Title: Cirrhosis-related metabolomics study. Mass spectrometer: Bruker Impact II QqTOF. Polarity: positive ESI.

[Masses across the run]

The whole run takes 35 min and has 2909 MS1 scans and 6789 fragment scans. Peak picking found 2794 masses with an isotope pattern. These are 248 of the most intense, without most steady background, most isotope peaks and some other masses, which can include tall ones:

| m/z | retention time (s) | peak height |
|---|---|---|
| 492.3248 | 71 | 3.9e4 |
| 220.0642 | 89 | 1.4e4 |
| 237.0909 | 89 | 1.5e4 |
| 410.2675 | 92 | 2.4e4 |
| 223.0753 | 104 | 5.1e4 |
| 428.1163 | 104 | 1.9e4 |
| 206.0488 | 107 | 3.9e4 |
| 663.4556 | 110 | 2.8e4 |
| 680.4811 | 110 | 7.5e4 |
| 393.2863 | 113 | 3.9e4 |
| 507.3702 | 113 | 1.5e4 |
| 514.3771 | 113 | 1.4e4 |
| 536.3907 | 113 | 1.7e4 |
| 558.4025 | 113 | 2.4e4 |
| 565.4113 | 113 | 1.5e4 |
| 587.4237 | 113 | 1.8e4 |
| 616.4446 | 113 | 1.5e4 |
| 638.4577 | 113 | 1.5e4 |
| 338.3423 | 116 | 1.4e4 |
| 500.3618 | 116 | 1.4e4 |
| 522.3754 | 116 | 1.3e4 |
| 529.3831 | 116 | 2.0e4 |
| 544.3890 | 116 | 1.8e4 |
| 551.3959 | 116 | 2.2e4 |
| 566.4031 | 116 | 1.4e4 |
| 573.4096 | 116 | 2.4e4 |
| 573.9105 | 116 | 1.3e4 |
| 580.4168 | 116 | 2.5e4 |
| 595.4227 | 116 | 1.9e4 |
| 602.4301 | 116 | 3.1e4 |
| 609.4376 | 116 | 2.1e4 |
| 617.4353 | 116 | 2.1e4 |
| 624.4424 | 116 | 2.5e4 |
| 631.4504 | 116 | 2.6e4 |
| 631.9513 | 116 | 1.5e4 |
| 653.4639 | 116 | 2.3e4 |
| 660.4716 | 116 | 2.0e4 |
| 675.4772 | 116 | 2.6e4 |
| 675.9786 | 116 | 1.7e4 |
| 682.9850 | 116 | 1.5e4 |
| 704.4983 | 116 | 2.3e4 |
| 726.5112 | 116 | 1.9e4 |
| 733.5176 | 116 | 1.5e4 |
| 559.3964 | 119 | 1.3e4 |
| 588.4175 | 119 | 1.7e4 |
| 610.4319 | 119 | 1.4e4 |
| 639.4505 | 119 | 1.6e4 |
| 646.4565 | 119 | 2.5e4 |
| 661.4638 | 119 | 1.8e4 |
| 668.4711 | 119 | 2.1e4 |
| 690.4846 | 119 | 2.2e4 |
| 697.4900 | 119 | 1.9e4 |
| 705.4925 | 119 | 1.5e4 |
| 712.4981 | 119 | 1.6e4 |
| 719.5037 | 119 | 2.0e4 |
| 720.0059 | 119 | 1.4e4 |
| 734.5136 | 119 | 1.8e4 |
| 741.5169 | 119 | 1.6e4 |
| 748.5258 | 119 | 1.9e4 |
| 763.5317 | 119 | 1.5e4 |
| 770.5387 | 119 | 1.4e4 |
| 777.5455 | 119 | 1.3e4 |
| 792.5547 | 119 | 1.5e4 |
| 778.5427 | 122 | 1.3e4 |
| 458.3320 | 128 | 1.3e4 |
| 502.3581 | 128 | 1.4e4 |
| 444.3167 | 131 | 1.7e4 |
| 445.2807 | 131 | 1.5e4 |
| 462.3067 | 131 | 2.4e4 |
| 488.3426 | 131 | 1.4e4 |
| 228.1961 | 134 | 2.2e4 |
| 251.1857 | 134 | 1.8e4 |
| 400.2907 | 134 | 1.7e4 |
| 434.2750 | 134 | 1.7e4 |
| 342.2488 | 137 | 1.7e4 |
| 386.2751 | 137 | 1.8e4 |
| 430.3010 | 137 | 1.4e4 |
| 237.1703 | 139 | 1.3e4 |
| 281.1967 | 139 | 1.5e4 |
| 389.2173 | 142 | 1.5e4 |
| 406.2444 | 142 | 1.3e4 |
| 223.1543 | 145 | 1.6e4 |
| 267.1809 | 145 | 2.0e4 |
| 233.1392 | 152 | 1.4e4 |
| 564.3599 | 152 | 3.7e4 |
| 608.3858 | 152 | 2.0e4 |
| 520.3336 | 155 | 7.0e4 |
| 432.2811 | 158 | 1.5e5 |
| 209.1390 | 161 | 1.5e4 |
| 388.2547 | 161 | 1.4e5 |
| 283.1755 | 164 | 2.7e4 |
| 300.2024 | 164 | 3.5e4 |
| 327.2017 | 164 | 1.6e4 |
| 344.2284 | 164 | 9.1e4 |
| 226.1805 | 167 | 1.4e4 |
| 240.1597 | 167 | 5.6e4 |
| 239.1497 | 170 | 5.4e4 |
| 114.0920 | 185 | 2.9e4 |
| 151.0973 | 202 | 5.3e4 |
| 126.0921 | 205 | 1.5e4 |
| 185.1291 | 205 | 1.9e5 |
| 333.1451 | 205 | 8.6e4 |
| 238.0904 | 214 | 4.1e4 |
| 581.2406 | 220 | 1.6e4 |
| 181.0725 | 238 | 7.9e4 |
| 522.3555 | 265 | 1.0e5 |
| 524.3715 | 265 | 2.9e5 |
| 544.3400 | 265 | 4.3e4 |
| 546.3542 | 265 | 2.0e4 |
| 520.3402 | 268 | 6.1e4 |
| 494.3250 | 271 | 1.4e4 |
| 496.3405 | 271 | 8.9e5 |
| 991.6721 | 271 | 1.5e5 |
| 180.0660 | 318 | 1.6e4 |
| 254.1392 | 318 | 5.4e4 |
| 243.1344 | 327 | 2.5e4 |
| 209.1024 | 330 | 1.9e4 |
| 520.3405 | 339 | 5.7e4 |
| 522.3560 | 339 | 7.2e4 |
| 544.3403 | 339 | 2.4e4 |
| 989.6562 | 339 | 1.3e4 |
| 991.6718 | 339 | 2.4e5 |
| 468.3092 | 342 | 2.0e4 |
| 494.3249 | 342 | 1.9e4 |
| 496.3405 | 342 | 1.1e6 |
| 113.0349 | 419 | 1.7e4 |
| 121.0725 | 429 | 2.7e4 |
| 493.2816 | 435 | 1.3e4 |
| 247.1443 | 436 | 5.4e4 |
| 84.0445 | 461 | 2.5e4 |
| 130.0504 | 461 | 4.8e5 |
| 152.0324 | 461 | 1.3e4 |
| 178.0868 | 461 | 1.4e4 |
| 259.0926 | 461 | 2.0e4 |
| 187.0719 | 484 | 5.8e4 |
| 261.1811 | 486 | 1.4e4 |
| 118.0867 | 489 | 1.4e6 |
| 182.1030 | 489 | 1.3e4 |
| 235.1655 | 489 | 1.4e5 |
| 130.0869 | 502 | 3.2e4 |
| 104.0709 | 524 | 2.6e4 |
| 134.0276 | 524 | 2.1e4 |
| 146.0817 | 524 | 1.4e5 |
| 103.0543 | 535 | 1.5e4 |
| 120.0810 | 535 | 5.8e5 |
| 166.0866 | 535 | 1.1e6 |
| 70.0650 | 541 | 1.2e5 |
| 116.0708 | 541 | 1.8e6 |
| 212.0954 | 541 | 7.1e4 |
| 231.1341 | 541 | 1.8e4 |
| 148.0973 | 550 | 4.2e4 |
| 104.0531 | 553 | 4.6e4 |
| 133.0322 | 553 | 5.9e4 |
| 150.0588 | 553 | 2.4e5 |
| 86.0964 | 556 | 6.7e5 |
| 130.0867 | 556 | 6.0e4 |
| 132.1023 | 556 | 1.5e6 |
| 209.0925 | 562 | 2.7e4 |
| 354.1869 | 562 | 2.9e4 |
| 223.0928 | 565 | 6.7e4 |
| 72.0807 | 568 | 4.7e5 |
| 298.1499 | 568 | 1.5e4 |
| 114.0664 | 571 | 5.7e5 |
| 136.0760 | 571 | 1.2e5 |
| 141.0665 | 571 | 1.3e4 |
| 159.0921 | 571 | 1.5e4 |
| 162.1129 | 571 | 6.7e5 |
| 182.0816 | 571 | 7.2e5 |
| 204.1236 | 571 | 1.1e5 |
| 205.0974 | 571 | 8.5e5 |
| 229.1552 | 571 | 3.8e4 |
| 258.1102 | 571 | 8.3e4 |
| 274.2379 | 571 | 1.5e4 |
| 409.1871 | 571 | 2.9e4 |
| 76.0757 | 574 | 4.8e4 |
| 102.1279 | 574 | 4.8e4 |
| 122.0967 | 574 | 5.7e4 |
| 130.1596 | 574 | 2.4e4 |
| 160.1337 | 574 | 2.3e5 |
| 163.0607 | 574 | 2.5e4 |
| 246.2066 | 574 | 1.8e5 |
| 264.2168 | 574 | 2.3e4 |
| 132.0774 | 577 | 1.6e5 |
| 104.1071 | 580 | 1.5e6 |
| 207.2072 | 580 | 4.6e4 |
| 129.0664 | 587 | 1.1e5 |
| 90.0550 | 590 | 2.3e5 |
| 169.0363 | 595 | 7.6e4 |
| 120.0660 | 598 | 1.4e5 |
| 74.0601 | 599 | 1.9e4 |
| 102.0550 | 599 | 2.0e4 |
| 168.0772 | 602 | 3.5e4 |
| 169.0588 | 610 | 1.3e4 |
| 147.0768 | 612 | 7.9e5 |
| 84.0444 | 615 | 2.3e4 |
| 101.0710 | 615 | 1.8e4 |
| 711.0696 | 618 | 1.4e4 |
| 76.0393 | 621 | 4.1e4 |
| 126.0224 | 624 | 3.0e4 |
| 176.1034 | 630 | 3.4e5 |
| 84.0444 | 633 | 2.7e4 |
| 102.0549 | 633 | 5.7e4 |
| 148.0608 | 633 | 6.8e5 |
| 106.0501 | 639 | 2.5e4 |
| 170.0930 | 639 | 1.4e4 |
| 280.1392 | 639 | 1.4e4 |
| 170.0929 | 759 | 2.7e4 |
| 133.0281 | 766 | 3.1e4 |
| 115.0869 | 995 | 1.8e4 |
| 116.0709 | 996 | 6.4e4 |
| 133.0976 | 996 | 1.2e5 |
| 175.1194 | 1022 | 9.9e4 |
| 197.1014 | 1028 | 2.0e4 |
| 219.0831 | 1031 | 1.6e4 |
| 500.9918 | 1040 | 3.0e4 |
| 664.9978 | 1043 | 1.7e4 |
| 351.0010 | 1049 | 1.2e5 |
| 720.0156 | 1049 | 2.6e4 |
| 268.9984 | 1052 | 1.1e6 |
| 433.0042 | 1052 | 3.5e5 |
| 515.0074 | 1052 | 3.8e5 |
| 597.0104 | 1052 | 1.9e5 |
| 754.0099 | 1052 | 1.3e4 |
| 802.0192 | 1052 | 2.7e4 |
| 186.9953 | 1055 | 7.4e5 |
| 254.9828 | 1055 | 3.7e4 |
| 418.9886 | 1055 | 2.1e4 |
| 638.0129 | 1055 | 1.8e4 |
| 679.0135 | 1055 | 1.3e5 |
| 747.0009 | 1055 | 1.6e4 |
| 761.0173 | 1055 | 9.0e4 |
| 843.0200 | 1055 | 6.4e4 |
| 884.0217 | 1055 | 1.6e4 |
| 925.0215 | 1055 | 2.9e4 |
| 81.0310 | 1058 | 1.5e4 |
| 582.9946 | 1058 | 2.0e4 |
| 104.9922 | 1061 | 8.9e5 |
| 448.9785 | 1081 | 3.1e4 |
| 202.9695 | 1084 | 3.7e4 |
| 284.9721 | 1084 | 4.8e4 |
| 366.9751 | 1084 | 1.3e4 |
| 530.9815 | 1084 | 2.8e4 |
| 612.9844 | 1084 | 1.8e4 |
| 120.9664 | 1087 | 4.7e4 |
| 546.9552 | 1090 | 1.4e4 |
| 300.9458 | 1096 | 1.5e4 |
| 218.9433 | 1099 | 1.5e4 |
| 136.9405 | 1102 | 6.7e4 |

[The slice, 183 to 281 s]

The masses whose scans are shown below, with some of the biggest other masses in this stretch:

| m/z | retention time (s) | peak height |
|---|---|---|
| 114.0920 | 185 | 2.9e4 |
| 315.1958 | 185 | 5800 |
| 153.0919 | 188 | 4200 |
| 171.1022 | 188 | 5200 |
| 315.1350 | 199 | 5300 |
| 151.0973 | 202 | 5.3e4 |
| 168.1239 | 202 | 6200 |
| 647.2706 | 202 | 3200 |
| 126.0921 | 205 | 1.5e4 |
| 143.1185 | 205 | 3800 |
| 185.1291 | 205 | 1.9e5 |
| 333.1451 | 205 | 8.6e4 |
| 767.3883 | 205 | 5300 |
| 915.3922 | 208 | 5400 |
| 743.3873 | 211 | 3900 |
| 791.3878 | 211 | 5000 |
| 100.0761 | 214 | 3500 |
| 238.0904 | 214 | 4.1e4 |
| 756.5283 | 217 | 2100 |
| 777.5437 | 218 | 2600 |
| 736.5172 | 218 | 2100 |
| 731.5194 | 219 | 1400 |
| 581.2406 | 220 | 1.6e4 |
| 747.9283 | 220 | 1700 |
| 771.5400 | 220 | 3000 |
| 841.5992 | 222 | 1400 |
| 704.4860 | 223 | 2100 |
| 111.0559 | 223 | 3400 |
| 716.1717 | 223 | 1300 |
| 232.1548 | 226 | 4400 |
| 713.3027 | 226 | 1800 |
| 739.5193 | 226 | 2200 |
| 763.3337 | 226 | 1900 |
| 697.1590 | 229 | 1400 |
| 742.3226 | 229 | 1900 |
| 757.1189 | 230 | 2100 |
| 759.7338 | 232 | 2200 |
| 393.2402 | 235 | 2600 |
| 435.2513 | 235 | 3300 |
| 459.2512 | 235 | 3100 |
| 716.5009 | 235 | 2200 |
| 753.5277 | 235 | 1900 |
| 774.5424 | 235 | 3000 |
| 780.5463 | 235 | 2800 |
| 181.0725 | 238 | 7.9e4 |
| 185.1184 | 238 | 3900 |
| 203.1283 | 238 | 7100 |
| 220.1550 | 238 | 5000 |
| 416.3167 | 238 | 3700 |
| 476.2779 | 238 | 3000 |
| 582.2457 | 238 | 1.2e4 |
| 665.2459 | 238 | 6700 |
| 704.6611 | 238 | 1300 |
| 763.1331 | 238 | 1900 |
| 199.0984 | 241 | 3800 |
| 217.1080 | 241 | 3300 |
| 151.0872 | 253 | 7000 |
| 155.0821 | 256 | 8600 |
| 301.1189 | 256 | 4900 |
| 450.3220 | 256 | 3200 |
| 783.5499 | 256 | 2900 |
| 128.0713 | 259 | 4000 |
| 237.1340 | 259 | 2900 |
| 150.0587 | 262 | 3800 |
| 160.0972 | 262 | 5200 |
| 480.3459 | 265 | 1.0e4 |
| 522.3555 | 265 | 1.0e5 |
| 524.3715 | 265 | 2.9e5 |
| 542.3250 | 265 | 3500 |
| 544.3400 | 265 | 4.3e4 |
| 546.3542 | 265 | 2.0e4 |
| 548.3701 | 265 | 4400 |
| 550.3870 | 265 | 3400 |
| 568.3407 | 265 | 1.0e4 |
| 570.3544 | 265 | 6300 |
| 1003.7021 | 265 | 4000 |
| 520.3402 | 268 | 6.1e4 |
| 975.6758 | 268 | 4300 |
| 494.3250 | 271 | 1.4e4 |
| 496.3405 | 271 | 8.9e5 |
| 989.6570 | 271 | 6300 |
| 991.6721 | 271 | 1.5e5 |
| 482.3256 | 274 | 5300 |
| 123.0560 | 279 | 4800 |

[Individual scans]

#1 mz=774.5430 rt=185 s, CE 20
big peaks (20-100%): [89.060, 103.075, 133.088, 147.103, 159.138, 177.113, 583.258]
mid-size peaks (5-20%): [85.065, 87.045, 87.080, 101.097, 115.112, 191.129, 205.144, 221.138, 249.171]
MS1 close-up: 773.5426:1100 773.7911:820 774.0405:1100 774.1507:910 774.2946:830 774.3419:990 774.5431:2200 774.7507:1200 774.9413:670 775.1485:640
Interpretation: Fragments with one fitting formula: 89.060 C4H9O2+, 87.045 C4H7O2+. Possible markers: 89.060 (polyethylene glycol unit). No formula scored well. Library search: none. The spectrum may be mixed.

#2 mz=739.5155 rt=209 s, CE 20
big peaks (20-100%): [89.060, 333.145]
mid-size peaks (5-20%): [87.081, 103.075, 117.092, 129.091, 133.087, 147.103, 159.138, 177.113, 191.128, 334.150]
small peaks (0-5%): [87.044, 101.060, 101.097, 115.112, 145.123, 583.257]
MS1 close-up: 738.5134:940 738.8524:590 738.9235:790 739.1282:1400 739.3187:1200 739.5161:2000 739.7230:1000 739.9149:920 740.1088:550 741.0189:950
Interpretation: Fragments with one fitting formula: 89.060 C4H9O2+. Possible markers: 89.060 (polyethylene glycol unit). Tentative formulas, best first: C38H76O11P+ 0.38. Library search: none. The spectrum may be mixed.

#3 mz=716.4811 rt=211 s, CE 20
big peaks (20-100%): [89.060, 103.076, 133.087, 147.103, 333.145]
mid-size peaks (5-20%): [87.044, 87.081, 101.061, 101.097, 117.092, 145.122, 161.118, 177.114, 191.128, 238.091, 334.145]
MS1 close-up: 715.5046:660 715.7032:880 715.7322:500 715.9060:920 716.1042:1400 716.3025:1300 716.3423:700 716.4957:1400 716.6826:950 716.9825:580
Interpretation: Fragments with one fitting formula: 89.060 C4H9O2+, 87.044 C4H7O2+. Possible markers: 89.060 (polyethylene glycol unit). Tentative formulas, best first: C41H66NO9+ 0.08. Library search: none.

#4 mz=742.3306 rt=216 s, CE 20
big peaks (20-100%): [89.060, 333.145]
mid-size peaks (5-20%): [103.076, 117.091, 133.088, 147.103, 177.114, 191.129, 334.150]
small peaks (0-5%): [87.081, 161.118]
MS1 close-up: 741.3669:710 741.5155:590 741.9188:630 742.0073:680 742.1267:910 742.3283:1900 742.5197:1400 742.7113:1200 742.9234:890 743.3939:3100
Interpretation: Fragments with one fitting formula: 89.060 C4H9O2+. Possible markers: 89.060 (polyethylene glycol unit). Tentative formulas, best first: C35H52NO16+ 0.20. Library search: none. The spectrum may be mixed.

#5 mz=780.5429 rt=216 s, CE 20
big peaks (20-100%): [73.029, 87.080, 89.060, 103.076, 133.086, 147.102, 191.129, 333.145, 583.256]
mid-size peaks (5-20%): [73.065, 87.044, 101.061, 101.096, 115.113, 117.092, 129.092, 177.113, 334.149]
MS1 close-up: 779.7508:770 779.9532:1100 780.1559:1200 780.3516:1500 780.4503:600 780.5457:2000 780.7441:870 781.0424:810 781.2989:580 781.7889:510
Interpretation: Fragments with one fitting formula: 89.060 C4H9O2+, 87.044 C4H7O2+, 73.029 C3H5O2+. Possible markers: 89.060 (polyethylene glycol unit). No formula scored well. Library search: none. The spectrum may be mixed.

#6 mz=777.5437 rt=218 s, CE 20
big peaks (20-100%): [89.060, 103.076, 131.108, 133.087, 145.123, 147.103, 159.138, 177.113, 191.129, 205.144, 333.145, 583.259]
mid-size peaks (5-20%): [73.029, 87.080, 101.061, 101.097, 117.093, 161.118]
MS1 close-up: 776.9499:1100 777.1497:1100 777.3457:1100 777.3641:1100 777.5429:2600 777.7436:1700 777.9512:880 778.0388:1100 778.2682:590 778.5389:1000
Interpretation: Fragments with one fitting formula: 89.060 C4H9O2+, 73.029 C3H5O2+. Possible markers: 89.060 (polyethylene glycol unit). No formula scored well. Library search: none. The spectrum may be mixed.

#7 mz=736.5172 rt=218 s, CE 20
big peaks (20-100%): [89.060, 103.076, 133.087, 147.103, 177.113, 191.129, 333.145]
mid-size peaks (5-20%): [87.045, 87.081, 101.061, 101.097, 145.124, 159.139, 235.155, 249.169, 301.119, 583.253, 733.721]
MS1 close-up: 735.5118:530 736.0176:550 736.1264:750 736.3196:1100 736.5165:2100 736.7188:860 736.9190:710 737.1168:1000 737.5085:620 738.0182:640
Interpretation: Fragments with one fitting formula: 89.060 C4H9O2+, 87.045 C4H7O2+. Possible markers: 89.060 (polyethylene glycol unit). Tentative formulas, best first: C38H75NO10P+ 0.21. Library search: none. The spectrum may be mixed.

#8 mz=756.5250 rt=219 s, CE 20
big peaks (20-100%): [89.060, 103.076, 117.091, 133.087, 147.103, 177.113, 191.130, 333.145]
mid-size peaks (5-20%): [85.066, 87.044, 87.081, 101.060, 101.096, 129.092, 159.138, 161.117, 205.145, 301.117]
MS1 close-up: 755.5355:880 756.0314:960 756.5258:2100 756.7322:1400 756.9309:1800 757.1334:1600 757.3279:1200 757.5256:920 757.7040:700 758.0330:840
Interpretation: Fragments with one fitting formula: 89.060 C4H9O2+, 87.044 C4H7O2+. Possible markers: 89.060 (polyethylene glycol unit). Tentative formulas, best first: C41H74NO11+ 0.21; C41H75NO9P+ 0.08. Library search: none. The spectrum may be mixed.

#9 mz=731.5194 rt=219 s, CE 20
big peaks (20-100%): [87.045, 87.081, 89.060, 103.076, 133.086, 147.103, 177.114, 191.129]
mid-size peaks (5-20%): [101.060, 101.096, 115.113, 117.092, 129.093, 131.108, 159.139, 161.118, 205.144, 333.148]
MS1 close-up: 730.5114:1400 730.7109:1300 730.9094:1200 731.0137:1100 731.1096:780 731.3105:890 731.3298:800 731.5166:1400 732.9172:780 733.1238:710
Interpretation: Fragments with one fitting formula: 129.093 C7H13O2+, 89.060 C4H9O2+, 87.045 C4H7O2+. Possible markers: 89.060 (polyethylene glycol unit). No formula scored well. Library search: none. The spectrum may be mixed.

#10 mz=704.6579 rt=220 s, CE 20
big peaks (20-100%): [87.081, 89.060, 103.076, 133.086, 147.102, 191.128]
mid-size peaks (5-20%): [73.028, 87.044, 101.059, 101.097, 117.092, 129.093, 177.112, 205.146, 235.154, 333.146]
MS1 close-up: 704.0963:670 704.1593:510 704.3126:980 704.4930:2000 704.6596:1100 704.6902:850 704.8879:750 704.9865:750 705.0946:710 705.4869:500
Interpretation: Fragments with one fitting formula: 89.060 C4H9O2+, 87.044 C4H7O2+, 73.028 C3H5O2+. Possible markers: 89.060 (polyethylene glycol unit). No formula scored well. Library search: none. The spectrum may be mixed.

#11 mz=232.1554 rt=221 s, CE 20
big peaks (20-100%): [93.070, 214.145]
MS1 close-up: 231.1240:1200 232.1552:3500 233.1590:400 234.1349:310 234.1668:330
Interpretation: The ion is C11H22NO4+. A better scan would help confirm this.
Fragment ions:
93.070: C7H9+
214.145: C11H20NO3+ (loss of H2O)

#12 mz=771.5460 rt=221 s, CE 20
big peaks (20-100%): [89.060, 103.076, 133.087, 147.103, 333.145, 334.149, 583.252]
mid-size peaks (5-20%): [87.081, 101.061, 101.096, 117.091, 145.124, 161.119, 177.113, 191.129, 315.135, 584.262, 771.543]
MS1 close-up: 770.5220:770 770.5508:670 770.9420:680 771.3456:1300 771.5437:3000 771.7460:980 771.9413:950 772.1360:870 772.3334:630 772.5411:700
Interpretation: Fragments with one fitting formula: 89.060 C4H9O2+. Possible markers: 89.060 (polyethylene glycol unit). No formula scored well. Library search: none. The spectrum may be mixed.

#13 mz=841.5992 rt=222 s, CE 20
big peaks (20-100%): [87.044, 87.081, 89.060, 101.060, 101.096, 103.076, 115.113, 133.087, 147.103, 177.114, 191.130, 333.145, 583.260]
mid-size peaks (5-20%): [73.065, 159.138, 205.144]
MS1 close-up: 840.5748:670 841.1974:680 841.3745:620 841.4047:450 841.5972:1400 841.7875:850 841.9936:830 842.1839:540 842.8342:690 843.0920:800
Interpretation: Fragments with one fitting formula: 89.060 C4H9O2+, 87.044 C4H7O2+. Possible markers: 89.060 (polyethylene glycol unit). No formula scored well. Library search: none. The spectrum may be mixed.

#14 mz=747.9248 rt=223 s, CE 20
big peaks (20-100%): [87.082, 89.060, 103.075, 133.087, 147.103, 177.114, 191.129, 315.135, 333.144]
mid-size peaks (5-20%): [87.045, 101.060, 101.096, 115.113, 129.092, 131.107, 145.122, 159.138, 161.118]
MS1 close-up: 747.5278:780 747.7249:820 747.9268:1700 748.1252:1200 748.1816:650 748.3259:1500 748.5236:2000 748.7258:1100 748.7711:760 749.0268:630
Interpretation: Fragments with one fitting formula: 89.060 C4H9O2+, 87.045 C4H7O2+. Possible markers: 89.060 (polyethylene glycol unit). No formula scored well. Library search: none. The spectrum may be mixed.

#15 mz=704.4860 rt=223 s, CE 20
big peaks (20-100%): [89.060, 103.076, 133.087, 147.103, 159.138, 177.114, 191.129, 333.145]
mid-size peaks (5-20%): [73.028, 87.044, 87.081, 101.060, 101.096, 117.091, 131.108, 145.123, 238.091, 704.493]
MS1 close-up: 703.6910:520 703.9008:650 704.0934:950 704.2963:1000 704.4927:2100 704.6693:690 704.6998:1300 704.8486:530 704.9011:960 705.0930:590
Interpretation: Fragments with one fitting formula: 89.060 C4H9O2+, 87.044 C4H7O2+, 73.028 C3H5O2+. Possible markers: 89.060 (polyethylene glycol unit). Tentative formulas, best first: C37H71NO9P+ 0.32. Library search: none. The spectrum may be mixed.

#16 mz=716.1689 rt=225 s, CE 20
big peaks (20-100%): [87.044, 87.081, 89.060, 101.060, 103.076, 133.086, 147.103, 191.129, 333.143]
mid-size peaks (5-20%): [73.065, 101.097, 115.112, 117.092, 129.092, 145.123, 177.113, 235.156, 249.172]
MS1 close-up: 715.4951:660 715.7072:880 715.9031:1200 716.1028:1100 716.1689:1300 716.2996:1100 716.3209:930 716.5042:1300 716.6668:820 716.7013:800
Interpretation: Tentative formulas, best first: C29H34NO20+ 0.52. Assuming C29H34NO20+: peaks explained: 249.172 C12H25O5+, 235.156 C11H23O5+, 191.129 C9H19O4+, 177.113 C8H17O4+, 147.103 C7H15O3+, 145.123 C8H17O2+, 133.086 C6H13O3+, 129.092 C7H13O2+, 117.092 C6H13O2+, 115.112 C7H15O+, 103.076 C5H11O2+, 101.097 C6H13O+, 101.060 C5H9O2+, 89.060 C4H9O2+, 87.081 C5H11O+, 87.044 C4H7O2+, 73.065 C4H9O+. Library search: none. The spectrum may be mixed.

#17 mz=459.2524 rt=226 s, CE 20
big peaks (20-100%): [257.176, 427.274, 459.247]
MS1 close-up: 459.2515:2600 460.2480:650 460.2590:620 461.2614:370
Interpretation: Tentative composition C21H41NaO7P+. Another ion of the same compound would help confirm this.

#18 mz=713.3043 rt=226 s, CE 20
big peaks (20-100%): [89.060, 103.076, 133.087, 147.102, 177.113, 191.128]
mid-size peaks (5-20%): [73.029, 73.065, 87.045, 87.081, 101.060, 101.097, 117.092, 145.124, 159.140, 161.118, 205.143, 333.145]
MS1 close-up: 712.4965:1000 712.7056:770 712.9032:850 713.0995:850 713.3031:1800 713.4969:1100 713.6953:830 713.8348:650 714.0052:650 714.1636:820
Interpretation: Fragments with one fitting formula: 89.060 C4H9O2+, 87.045 C4H7O2+, 73.029 C3H5O2+. Possible markers: 89.060 (polyethylene glycol unit). Tentative formulas, best first: C34H49O16+ 0.22. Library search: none. The spectrum may be mixed.

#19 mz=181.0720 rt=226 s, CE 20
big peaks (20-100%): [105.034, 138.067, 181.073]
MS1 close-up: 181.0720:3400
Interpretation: Tentatively Theobromine, Cn1cnc2c1c(=O)[nH]c(=O)n2C (C7H8N4O2, [M+H]+). Likely class: Imidazopyrimidines. A better scan would help confirm this.
Chance of each structure for C7H8N4O2 [M+H]+:
58% Theobromine, Cn1cnc2c1c(=O)[nH]c(=O)n2C
42% none of these
Fragment ions:
138.067: C6H8N3O+ (loss of HNCO)
181.073: C7H9N4O2+ (precursor)

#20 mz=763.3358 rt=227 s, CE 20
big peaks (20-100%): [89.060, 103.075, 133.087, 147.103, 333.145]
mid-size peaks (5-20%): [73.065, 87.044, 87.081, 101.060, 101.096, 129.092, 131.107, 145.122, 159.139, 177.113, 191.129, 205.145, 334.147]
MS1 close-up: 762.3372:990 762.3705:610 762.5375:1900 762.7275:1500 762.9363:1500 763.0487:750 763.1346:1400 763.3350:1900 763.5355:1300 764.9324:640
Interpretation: Fragments with one fitting formula: 89.060 C4H9O2+, 87.044 C4H7O2+. Possible markers: 89.060 (polyethylene glycol unit). No formula scored well. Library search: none. The spectrum may be mixed.

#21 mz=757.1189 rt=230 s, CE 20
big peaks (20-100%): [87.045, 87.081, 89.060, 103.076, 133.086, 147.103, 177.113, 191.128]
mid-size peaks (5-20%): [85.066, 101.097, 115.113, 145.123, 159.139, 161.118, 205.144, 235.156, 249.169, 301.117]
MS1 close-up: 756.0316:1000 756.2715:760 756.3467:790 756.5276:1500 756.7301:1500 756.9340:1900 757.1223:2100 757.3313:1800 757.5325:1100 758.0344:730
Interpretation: Fragments with one fitting formula: 89.060 C4H9O2+, 87.045 C4H7O2+. Possible markers: 89.060 (polyethylene glycol unit). Tentative formulas, best first: C34H29O20+ 0.22. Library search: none. The spectrum may be mixed.

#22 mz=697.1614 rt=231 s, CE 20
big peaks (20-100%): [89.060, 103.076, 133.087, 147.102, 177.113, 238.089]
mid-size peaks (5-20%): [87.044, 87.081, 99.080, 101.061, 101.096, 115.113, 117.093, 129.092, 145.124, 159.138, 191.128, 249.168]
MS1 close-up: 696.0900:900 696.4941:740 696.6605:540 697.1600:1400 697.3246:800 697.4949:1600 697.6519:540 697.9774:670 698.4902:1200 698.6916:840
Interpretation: Fragments with one fitting formula: 145.124 C8H17O2+, 117.093 C6H13O2+, 89.060 C4H9O2+, 87.044 C4H7O2+. Possible markers: 89.060 (polyethylene glycol unit). Tentative formulas, best first: C34H33O14S+ 0.14. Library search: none. The spectrum may be mixed.

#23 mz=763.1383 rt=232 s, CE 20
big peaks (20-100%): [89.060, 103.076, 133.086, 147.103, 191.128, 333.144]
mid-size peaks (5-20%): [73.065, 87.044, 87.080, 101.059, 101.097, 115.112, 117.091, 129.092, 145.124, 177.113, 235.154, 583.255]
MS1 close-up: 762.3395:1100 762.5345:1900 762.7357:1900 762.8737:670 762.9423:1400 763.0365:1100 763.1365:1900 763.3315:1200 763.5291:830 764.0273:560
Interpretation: Fragments with one fitting formula: 89.060 C4H9O2+, 87.044 C4H7O2+. Possible markers: 89.060 (polyethylene glycol unit). No formula scored well. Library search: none. The spectrum may be mixed.

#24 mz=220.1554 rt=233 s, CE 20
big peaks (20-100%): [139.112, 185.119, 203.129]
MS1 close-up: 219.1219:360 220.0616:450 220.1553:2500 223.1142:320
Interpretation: Likely formula C10H18O4 ([M+NH4]+, ion C10H22NO4+).
Chance of each structure for C10H18O4 [M+NH4]+:
10% Sebacic acid, O=C(O)CCCCCCCCC(=O)O
90% none of these
Fragment ions:
139.112: C9H15O+
185.119: C10H17O3+ (loss of H2O + NH3)
203.129: C10H19O4+ (loss of NH3)

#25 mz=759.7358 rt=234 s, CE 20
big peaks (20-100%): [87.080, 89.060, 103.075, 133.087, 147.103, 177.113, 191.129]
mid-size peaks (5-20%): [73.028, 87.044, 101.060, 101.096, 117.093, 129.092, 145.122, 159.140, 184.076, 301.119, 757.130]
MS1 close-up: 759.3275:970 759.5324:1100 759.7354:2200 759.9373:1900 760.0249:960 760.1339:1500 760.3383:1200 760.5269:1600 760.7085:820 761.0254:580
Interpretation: Fragments with one fitting formula: 89.060 C4H9O2+, 87.044 C4H7O2+, 73.028 C3H5O2+. Possible markers: 89.060 (polyethylene glycol unit). No formula scored well. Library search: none. The spectrum may be mixed.

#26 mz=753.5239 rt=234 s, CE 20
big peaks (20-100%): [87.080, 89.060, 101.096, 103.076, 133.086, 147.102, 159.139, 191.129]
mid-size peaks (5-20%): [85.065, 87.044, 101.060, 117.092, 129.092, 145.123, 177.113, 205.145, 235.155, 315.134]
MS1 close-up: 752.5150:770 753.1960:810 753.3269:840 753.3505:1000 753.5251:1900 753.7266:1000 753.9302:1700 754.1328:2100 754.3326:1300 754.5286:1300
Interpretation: Fragments with one fitting formula: 89.060 C4H9O2+, 87.044 C4H7O2+. Possible markers: 89.060 (polyethylene glycol unit). No formula scored well. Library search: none. The spectrum may be mixed.

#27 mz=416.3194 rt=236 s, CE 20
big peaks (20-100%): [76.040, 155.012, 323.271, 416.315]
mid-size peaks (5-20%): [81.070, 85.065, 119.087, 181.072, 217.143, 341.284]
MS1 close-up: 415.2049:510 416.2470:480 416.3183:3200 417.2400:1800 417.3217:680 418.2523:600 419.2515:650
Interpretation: The ion is C26H42NO3+.
Fragment ions:
76.040: C2H6NO2+
81.070: C6H9+
85.065: C5H9O+
119.087: C9H11+
323.271: C24H35+ (loss of C2H7NO3)
341.284: C24H37O+ (loss of C2H5NO2)
416.315: C26H42NO3+ (precursor)

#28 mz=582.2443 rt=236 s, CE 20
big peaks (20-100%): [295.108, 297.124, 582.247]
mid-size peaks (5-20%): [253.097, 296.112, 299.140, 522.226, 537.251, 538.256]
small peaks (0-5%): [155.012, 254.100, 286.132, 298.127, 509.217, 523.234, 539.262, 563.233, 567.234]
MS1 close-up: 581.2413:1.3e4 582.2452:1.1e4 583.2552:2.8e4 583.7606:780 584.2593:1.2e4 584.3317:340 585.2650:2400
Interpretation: Neutral losses: CO2 to 538.256, C2H4O2 to 522.226. No formula scored well. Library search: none.

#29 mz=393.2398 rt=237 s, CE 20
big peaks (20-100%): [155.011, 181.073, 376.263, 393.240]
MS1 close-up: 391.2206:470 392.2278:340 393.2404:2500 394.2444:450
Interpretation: The ion is C19H38O6P+. A better scan would help confirm this.
Chance of each structure for C19H37O6P [M+H]+:
44% CPA(16:0/0:0), CCCCCCCCCCCCCCCC(=O)OCC1COP(=O)(O)O1
56% none of these
Fragment ions:
155.011: C3H8O5P+
393.240: C19H38O6P+ (precursor)

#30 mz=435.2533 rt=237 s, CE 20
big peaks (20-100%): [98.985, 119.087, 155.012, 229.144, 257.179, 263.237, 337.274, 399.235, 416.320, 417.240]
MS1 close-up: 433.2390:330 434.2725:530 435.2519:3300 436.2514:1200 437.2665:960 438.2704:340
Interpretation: A weak lead: LPA 18:2, C21H39O7P, [M+H]+.
Fragment ions:
98.985: H4O4P+
119.087: C9H11+
229.144: C12H21O4+
263.237: C18H31O+ (loss of C3H9O6P)
337.274: C21H37O3+ (loss of H3PO4)
417.240: C21H38O6P+ (loss of H2O)

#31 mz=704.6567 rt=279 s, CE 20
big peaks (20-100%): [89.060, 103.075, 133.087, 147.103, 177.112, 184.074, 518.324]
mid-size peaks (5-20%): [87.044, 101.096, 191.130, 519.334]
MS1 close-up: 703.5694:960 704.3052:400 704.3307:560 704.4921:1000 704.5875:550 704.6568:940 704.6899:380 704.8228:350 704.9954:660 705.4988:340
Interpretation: Fragments with one fitting formula: 89.060 C4H9O2+, 87.044 C4H7O2+. Possible markers: 89.060 (polyethylene glycol unit). No formula scored well. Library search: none. The spectrum may be mixed.

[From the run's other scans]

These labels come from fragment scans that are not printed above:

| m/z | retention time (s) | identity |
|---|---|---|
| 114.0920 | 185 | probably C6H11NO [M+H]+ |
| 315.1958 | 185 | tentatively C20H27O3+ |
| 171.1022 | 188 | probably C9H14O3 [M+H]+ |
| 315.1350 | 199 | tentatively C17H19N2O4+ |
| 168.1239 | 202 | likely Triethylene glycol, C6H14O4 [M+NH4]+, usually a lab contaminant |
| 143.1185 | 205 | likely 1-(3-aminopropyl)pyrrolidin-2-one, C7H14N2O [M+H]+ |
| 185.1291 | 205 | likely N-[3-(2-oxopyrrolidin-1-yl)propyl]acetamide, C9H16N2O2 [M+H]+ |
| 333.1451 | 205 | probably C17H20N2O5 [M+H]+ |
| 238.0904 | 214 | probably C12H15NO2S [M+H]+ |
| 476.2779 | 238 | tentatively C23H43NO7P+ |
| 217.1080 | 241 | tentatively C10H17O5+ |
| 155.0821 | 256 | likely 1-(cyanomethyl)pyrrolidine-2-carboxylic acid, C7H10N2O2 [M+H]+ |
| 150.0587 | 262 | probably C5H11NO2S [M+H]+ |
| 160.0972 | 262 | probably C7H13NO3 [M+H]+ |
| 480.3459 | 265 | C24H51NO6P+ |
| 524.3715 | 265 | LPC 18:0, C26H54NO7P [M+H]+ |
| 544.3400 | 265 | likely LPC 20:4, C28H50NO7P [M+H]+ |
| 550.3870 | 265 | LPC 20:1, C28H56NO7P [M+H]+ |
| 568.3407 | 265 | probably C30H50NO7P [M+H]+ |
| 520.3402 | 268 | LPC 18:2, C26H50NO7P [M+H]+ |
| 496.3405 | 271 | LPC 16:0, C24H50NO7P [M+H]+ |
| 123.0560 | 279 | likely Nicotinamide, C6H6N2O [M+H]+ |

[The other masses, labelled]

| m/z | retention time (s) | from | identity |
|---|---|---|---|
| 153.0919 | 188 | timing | probably [M+H-H2O]+ of the molecule that gives 171.1022 (C9H14O3) |
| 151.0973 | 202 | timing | probably [M+H]+ of the molecule that gives 168.1239 (likely Triethylene glycol), usually a lab contaminant |
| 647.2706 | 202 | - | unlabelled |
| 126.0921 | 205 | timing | probably [M+H-NH3]+ of the molecule that gives 143.1185 (likely 1-(3-aminopropyl)pyrrolidin-2-one) |
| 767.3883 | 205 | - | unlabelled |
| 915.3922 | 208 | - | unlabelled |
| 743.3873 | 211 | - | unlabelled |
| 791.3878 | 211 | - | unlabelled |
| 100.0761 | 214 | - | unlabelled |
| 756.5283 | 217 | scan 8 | unlabelled |
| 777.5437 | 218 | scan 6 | unlabelled |
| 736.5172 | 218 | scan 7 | unlabelled |
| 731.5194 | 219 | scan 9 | unlabelled |
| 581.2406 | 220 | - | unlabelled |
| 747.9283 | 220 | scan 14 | unlabelled |
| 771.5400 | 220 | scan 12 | unlabelled |
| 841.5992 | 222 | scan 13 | unlabelled |
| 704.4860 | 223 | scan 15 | unlabelled |
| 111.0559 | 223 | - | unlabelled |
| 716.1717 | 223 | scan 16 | unlabelled |
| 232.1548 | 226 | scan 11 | probably C11H22NO4+ |
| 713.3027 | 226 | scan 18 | unlabelled |
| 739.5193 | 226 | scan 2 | unlabelled |
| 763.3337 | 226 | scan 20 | unlabelled |
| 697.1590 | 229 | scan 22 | unlabelled |
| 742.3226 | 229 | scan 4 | unlabelled |
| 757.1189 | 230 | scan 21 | unlabelled |
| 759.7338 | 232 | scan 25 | unlabelled |
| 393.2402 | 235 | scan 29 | probably C19H38O6P+ |
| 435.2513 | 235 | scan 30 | tentatively LPA 18:2, C21H39O7P [M+H]+ |
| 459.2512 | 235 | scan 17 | tentatively C21H41NaO7P+ |
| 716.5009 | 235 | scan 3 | unlabelled |
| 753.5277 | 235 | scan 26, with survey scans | probably an isotope peak of 751.5233 |
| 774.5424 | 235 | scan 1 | unlabelled |
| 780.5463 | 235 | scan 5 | unlabelled |
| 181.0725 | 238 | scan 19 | tentatively Theobromine, C7H8N4O2 [M+H]+ |
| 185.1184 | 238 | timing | probably [M+H-H2O]+ of the molecule that gives 220.1550 (C10H18O4) |
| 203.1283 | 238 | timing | probably [M+H]+ of the molecule that gives 220.1550 (C10H18O4) |
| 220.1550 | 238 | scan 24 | probably C10H18O4 [M+NH4]+ |
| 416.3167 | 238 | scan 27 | C26H42NO3+ |
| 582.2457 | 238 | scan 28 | unlabelled |
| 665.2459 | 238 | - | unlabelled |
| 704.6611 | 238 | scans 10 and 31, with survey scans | probably an isotope peak of 704.1632 |
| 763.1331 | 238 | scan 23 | unlabelled |
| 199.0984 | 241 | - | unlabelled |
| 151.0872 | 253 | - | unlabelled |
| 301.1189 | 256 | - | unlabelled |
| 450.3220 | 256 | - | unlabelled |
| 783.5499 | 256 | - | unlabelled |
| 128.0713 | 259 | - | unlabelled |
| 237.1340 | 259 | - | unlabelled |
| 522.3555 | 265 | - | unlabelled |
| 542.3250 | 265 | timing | probably [M+Na]+ of the molecule that gives 520.3402 (LPC 18:2) |
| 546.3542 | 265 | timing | probably [M+Na]+ of the molecule that gives 524.3715 (LPC 18:0) |
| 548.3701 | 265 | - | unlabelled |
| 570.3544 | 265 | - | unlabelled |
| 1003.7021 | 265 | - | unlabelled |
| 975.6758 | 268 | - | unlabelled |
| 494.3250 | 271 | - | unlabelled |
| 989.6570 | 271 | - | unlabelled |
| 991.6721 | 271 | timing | probably [2M+H]+ of the molecule that gives 496.3405 (LPC 16:0) |
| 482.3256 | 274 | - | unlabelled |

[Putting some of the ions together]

- At 188 s, 2 masses probably come from one molecule, C9H14O3: 171.1022 [M+H]+ and 153.0919 [M+H-H2O]+.
- At 202 s, 2 masses probably come from one molecule, likely Triethylene glycol (C6H14O4), usually a lab contaminant: 168.1239 [M+NH4]+ and 151.0973 [M+H]+.
- At 205 s, 2 masses probably come from one molecule, likely 1-(3-aminopropyl)pyrrolidin-2-one (C7H14N2O): 143.1185 [M+H]+ and 126.0921 [M+H-NH3]+.
- At 238 s, 3 masses probably come from one molecule, C10H18O4: 220.1550 [M+NH4]+, 203.1283 [M+H]+ and 185.1184 [M+H-H2O]+.
- At 265 s, 2 masses probably come from one molecule, LPC 18:0 (C26H54NO7P): 524.3715 [M+H]+ and 546.3542 [M+Na]+.
- At 268 s, 2 masses probably come from one molecule, LPC 18:2 (C26H50NO7P): 520.3402 [M+H]+ and 542.3250 [M+Na]+.
- At 271 s, 2 masses probably come from one molecule, LPC 16:0 (C24H50NO7P): 496.3405 [M+H]+ and 991.6721 [2M+H]+.